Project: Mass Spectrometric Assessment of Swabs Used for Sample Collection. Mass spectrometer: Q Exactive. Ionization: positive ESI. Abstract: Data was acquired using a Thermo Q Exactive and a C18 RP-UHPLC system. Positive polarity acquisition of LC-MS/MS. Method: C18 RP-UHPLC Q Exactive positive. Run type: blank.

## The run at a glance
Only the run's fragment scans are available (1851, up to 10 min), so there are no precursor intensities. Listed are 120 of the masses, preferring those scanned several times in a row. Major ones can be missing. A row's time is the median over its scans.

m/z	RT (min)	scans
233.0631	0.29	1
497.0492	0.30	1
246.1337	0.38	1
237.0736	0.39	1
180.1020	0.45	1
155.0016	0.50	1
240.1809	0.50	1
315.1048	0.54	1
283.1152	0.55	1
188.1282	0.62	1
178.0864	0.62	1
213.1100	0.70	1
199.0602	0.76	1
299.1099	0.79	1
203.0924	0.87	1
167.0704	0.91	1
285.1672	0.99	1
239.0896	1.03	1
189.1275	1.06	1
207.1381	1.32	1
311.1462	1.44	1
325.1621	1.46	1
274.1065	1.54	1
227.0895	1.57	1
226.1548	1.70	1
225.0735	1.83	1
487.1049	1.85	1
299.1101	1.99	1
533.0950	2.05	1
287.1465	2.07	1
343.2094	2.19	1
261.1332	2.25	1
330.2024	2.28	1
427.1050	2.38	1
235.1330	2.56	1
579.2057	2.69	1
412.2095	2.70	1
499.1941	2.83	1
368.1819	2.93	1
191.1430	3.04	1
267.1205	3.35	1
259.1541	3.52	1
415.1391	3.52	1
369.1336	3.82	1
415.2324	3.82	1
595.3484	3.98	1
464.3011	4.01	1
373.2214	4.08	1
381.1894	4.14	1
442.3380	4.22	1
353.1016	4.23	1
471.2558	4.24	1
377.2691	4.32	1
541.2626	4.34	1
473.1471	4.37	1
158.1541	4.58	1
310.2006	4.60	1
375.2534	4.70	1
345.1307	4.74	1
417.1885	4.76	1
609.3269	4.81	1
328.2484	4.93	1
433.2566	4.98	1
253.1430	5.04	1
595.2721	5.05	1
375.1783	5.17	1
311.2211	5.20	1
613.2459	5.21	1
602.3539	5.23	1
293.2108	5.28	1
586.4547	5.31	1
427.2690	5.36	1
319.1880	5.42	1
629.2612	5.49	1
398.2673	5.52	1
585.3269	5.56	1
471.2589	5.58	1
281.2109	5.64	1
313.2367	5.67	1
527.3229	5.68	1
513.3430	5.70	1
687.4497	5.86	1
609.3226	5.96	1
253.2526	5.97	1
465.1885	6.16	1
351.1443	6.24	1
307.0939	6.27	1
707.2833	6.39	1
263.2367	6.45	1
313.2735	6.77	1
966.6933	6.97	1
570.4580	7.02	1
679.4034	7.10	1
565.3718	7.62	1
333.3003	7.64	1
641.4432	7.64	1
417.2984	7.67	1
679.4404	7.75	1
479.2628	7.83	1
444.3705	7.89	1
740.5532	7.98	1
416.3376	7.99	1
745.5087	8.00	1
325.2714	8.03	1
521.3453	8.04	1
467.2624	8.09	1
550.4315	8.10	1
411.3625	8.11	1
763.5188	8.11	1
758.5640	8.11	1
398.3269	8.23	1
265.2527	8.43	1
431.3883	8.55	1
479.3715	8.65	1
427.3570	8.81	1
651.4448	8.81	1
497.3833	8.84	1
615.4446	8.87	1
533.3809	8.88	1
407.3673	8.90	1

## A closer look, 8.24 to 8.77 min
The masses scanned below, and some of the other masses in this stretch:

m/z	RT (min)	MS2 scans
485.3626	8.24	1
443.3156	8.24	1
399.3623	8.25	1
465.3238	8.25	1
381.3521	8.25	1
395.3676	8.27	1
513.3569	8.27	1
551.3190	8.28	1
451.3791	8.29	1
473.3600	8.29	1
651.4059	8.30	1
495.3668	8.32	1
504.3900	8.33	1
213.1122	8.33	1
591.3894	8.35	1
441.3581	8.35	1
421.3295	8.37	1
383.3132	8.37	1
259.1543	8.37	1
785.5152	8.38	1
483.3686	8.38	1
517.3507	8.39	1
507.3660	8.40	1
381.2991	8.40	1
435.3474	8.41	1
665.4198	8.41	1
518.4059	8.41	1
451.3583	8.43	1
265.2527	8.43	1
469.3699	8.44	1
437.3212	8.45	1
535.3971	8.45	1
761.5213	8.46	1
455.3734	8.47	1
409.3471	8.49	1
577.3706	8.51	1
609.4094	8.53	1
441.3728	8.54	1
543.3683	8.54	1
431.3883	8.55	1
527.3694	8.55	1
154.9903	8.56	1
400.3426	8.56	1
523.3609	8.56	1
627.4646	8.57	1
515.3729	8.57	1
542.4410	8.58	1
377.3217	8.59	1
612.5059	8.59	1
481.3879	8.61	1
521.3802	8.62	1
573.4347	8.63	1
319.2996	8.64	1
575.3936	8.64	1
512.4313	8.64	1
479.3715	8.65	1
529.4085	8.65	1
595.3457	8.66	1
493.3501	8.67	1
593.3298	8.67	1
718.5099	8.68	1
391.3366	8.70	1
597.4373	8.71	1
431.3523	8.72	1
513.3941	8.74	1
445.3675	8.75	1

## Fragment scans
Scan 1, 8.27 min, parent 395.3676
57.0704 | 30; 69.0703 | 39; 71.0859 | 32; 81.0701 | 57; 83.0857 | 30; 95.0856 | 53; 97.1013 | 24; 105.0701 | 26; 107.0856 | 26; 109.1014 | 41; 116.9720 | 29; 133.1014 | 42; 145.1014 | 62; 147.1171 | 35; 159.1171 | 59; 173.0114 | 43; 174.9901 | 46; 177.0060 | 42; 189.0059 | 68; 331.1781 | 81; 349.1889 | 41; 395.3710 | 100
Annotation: Low-mass fragments fit 159.1171 C12H15+, 145.1014 C11H13+, 133.1014 C10H13+, 95.0856 C7H11+, 81.0701 C6H9+.

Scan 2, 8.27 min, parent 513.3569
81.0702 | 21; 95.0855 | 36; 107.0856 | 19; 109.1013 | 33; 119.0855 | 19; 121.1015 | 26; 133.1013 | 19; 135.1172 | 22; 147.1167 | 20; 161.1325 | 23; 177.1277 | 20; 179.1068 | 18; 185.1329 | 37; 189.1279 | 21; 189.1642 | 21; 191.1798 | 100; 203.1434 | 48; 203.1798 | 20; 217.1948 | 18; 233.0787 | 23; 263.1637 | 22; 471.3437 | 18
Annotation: Best formula C32H48O5 as [M+H]+; not identified further.

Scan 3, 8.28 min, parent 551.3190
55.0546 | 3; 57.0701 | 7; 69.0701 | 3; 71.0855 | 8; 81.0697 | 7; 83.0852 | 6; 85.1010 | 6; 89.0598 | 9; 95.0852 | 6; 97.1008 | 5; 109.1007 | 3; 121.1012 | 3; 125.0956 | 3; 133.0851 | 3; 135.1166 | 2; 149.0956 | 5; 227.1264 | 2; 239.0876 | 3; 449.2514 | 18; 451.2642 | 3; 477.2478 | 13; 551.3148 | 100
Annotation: Low-mass fragments fit 89.0598 C4H9O2+, 85.1010 C6H13+, 81.0697 C6H9+, 71.0855 C5H11+, 57.0701 C4H9+. Possible markers: 89.0598 (polyethylene glycol unit).

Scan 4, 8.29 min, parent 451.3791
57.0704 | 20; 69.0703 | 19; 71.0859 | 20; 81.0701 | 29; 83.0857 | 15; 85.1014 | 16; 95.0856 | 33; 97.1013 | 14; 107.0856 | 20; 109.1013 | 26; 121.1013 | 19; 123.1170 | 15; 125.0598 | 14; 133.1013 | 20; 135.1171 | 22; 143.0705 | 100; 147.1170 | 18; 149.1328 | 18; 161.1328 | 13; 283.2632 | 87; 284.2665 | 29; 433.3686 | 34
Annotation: Formula only (level 4): ion C28H51O4+; adduct uncertain.

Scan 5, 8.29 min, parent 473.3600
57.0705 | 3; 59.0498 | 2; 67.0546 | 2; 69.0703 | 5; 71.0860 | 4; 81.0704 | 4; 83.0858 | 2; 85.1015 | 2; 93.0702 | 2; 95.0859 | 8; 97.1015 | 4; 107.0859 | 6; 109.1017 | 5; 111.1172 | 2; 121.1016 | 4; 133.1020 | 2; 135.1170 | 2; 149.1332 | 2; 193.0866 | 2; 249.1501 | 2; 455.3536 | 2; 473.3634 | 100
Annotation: Low-mass fragments fit 109.1017 C8H13+, 107.0859 C8H11+, 97.1015 C7H13+, 95.0859 C7H11+, 69.0703 C5H9+. Tentative formulas, best first: C28H50NaO4+ 0.12. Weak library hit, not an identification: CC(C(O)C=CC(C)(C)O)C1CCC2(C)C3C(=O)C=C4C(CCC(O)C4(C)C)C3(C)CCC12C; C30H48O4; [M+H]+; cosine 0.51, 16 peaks.

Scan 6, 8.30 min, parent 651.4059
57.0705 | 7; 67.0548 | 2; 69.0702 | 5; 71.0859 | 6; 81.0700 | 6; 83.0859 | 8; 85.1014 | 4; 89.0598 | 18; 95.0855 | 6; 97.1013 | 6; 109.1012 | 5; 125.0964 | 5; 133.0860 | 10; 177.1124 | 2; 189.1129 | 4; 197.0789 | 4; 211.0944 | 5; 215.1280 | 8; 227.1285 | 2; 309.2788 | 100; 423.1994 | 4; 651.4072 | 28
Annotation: Low-mass fragments fit 133.0860 C6H13O3+, 97.1013 C7H13+, 89.0598 C4H9O2+, 83.0859 C6H11+, 57.0705 C4H9+. Possible markers: 89.0598 (polyethylene glycol unit). Tentative formulas, best first: C34H60NaO10+ 0.17.

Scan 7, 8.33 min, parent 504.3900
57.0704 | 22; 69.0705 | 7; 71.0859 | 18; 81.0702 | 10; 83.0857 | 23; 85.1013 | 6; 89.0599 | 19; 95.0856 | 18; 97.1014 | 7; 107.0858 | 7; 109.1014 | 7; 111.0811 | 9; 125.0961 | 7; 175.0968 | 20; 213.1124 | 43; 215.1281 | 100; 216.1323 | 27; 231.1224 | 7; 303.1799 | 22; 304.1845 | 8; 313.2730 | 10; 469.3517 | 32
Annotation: Ion formula probably C27H54NO7+. (p = 0.59)

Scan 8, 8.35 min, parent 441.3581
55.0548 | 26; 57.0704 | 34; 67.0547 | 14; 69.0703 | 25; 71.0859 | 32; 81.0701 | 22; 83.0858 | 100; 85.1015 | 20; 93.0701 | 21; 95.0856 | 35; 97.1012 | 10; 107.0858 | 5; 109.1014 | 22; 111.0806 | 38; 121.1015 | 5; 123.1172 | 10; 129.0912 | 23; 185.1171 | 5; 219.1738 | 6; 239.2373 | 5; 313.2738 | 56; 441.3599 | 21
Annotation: Level 4: C26H49O5+.

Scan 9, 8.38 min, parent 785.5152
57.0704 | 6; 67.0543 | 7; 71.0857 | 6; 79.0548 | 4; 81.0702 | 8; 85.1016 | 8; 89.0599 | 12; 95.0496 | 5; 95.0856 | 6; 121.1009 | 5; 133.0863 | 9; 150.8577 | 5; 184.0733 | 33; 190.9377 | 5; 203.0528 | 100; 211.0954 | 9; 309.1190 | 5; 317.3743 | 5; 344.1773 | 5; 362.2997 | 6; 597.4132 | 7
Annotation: Low-mass fragments fit 133.0863 C6H13O3+, 89.0599 C4H9O2+, 85.1016 C6H13+, 81.0702 C6H9+, 67.0543 C5H7+.

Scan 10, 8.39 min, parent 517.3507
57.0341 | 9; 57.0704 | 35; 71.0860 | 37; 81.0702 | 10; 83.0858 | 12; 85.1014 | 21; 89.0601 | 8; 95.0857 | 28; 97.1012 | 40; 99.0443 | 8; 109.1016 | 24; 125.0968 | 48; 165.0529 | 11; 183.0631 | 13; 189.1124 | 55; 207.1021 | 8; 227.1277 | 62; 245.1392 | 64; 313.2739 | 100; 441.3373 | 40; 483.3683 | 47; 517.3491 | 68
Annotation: Low-mass fragments fit 109.1016 C8H13+, 97.1012 C7H13+, 95.0857 C7H11+, 71.0860 C5H11+, 57.0704 C4H9+. Tentative formulas, best first: C31H49O6+ 0.19.

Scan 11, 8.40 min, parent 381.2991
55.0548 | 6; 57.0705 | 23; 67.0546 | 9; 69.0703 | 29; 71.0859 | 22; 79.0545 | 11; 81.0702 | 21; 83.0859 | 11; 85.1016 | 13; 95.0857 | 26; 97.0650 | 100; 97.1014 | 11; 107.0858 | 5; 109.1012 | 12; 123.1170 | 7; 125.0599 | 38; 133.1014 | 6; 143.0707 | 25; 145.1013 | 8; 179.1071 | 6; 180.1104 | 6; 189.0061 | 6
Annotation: The ion is C23H41O4+. (p = 0.99)

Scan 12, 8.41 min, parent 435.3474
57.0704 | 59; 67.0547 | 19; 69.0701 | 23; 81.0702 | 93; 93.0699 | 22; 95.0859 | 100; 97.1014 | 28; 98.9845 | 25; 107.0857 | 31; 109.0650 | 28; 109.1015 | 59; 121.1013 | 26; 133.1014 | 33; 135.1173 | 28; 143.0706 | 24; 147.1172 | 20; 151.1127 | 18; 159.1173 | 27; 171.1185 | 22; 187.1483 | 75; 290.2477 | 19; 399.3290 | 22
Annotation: Ion formula probably C27H47O4+. (p = 0.83)

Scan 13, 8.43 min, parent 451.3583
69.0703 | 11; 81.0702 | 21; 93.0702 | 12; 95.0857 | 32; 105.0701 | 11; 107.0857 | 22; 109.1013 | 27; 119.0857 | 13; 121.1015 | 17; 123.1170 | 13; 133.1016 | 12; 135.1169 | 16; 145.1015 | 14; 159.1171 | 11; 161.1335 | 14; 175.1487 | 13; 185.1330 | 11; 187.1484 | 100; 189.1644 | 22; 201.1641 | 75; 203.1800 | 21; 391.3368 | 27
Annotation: The ion is C31H47O2+. (p = 1.00) Class: Prenol lipids.

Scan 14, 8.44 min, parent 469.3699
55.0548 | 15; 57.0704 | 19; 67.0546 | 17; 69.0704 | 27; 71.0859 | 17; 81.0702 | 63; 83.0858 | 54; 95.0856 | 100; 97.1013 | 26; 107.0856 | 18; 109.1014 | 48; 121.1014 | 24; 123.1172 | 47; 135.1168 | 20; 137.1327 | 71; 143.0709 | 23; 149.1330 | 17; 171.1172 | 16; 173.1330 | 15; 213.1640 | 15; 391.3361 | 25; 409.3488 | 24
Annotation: Ion formula probably C31H49O3+. This ion alone may not settle the call. (p = 0.76)

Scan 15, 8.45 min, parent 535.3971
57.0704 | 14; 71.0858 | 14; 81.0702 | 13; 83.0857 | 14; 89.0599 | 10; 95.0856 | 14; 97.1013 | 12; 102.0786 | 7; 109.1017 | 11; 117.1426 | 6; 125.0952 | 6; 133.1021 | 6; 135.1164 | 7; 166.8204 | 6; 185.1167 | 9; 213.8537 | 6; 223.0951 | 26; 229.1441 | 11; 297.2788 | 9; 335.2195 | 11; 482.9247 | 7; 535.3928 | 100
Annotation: Low-mass fragments fit 95.0856 C7H11+, 83.0857 C6H11+, 81.0702 C6H9+, 71.0858 C5H11+, 57.0704 C4H9+.

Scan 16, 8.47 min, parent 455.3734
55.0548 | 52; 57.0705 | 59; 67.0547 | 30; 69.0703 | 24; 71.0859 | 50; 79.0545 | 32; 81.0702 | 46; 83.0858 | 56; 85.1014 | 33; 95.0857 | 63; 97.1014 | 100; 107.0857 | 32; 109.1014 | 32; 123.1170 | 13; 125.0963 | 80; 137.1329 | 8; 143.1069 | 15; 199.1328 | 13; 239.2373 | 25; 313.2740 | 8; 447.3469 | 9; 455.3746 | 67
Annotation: Ion formula probably C27H51O5+. (p = 0.88) Class: Glycerolipids.

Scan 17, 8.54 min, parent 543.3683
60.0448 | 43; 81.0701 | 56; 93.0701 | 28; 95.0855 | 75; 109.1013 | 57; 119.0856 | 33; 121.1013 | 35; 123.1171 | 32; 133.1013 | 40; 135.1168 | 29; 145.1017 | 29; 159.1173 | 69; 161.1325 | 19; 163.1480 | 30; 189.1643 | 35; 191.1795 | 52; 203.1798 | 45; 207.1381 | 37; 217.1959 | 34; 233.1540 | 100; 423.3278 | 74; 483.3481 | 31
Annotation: C33H51O6+; most likely C33H50O6 as [M+H]+. No structure assigned. (p = 0.96) Class: Prenol lipids.

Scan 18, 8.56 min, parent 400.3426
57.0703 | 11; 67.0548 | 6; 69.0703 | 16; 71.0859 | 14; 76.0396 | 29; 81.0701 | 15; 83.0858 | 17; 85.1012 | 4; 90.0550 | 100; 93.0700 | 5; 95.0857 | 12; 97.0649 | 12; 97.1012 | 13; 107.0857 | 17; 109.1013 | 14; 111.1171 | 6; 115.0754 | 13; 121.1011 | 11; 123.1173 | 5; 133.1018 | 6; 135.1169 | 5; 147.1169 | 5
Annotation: The ion is C23H46NO4+. (p = 1.00) Class: Carboxylic acids and derivatives.

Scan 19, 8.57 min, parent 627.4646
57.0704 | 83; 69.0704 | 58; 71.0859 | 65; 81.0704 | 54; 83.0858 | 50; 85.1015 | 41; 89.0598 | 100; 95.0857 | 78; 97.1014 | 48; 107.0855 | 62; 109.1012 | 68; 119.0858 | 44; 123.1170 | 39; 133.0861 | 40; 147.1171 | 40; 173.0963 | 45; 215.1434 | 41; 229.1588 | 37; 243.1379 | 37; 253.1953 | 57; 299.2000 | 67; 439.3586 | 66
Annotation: C39H63O6+; most likely C39H62O6 as [M+H]+. No structure assigned. (p = 0.86). Class: Prenol lipids.
Structure candidates for C39H62O6 [M+H]+, most likely first:
C=C(C)C1CCC2(C(=O)OCC)CCC3(C)C(CCC4C5(C)CCC(OC(=O)CC(C)(C)CC(=O)O)C(C)(C)C5CCC43C)C12 (0.08)
C=C(C)C1CCC2(C(=O)OCCC)CCC3(C)C(CCC4C5(C)CCC(OC(=O)CC(C)(C)C(=O)O)C(C)(C)C5CCC43C)C12 (0.06)
CC1(C)CCC2(C(=O)O)CCC3(C)C(=CCC4C5(C)CCC(OC(=O)CCCCCCCC(=O)O)C(C)(C)C5CCC43C)C2C1 (in silico) (0.04)
other (0.82)

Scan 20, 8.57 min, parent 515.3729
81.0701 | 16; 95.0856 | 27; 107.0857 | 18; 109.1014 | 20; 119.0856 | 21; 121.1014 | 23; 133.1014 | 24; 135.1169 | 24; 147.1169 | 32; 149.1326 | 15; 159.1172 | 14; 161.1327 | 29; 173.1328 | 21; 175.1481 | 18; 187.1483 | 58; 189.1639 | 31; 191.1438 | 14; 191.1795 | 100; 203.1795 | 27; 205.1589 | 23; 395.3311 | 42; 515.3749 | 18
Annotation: The ion is C32H51O5+. (p = 1.00)

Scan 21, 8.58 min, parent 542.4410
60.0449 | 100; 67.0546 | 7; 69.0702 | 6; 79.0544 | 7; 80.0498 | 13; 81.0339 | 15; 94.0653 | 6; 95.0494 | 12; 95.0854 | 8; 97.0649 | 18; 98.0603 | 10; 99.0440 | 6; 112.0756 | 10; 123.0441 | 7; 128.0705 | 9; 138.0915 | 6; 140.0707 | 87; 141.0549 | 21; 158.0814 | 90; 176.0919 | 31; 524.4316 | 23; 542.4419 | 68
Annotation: Ion formula probably C31H60NO6+. (p = 0.78)

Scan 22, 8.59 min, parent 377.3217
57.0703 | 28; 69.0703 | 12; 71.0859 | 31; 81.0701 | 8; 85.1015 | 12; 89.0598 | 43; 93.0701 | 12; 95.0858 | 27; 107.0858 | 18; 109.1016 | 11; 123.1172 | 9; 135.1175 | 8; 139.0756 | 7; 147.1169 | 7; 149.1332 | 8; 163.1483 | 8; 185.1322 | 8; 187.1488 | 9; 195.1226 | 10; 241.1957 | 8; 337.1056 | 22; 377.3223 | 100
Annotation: Low-mass fragments fit 107.0858 C8H11+, 95.0858 C7H11+, 89.0598 C4H9O2+, 71.0859 C5H11+, 57.0703 C4H9+. Possible markers: 89.0598 (polyethylene glycol unit).

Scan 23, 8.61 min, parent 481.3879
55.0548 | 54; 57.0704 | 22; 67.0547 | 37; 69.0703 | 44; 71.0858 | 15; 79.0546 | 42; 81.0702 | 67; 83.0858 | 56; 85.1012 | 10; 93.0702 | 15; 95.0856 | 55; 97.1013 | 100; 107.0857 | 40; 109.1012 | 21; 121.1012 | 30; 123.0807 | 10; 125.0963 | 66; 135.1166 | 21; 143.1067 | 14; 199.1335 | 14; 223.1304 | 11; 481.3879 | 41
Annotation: The ion is C29H53O5+. (p = 0.93) Class: Glycerolipids.

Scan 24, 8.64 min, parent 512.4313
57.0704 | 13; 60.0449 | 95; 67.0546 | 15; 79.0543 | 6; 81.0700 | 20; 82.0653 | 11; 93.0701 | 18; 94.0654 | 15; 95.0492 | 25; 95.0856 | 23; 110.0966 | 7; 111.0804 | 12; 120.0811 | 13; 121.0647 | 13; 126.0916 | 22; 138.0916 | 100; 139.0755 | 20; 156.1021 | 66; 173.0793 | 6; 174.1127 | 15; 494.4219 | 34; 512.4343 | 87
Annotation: Ion C30H58NO5+; neutral C30H57NO5, RDBE 3; structure open.

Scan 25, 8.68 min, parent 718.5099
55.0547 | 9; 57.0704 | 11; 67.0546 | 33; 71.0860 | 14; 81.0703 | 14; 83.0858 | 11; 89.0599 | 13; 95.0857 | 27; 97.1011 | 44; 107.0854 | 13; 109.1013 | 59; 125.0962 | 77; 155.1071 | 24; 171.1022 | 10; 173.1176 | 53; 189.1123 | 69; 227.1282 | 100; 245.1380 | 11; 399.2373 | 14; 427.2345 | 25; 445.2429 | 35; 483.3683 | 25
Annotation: Ion formula probably C38H72NO11+.

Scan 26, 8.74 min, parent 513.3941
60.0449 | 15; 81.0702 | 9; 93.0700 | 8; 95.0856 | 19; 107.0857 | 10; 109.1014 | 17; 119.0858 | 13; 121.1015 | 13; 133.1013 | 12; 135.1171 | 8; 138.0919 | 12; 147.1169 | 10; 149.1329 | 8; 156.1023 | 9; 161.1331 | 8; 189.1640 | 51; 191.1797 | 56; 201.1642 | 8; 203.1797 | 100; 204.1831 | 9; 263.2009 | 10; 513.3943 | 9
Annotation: The ion is C33H53O4+. (p = 1.00) Class: Prenol lipids.

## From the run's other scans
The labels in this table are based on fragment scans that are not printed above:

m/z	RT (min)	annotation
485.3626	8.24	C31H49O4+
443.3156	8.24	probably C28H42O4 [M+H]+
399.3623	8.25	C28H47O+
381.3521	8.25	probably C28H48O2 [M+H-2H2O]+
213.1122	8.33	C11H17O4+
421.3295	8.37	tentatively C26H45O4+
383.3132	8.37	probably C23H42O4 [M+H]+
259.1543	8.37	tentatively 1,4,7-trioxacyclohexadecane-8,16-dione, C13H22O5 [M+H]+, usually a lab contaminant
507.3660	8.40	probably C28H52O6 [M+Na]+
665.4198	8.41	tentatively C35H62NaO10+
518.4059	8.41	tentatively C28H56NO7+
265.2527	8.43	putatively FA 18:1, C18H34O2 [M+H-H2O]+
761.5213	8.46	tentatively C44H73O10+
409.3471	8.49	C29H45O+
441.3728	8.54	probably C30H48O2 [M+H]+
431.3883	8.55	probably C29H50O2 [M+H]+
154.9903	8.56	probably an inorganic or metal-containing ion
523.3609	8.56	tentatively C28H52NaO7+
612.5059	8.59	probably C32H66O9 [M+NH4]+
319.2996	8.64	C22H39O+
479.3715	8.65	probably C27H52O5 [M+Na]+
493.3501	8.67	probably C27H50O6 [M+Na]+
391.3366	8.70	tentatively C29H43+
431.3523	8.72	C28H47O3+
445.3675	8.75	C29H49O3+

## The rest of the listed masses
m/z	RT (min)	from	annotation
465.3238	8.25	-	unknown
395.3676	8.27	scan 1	unknown
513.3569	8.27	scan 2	probably C32H48O5 [M+H]+
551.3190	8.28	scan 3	unknown
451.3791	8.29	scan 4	C28H51O4+
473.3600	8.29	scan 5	unknown
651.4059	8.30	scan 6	unknown
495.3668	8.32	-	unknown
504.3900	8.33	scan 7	tentatively C27H54NO7+
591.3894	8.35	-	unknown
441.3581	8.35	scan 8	C26H49O5+
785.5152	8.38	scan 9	unknown
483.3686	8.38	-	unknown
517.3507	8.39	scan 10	unknown
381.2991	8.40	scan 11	C23H41O4+
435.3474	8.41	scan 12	tentatively C27H47O4+
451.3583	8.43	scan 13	C31H47O2+
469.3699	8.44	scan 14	tentatively C31H49O3+
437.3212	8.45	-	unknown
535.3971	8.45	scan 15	unknown
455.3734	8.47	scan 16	tentatively C27H51O5+
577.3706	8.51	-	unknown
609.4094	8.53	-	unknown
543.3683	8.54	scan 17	probably C33H50O6 [M+H]+
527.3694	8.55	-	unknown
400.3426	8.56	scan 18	C23H46NO4+
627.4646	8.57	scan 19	probably C39H62O6 [M+H]+
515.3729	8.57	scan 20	C32H51O5+
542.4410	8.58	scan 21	tentatively C31H60NO6+
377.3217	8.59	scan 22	unknown
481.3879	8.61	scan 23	C29H53O5+
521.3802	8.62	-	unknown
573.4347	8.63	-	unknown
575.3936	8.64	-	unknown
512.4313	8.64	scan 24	C30H58NO5+
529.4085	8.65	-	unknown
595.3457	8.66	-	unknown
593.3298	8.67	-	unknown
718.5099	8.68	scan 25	tentatively C38H72NO11+
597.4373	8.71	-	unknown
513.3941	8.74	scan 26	C33H53O4+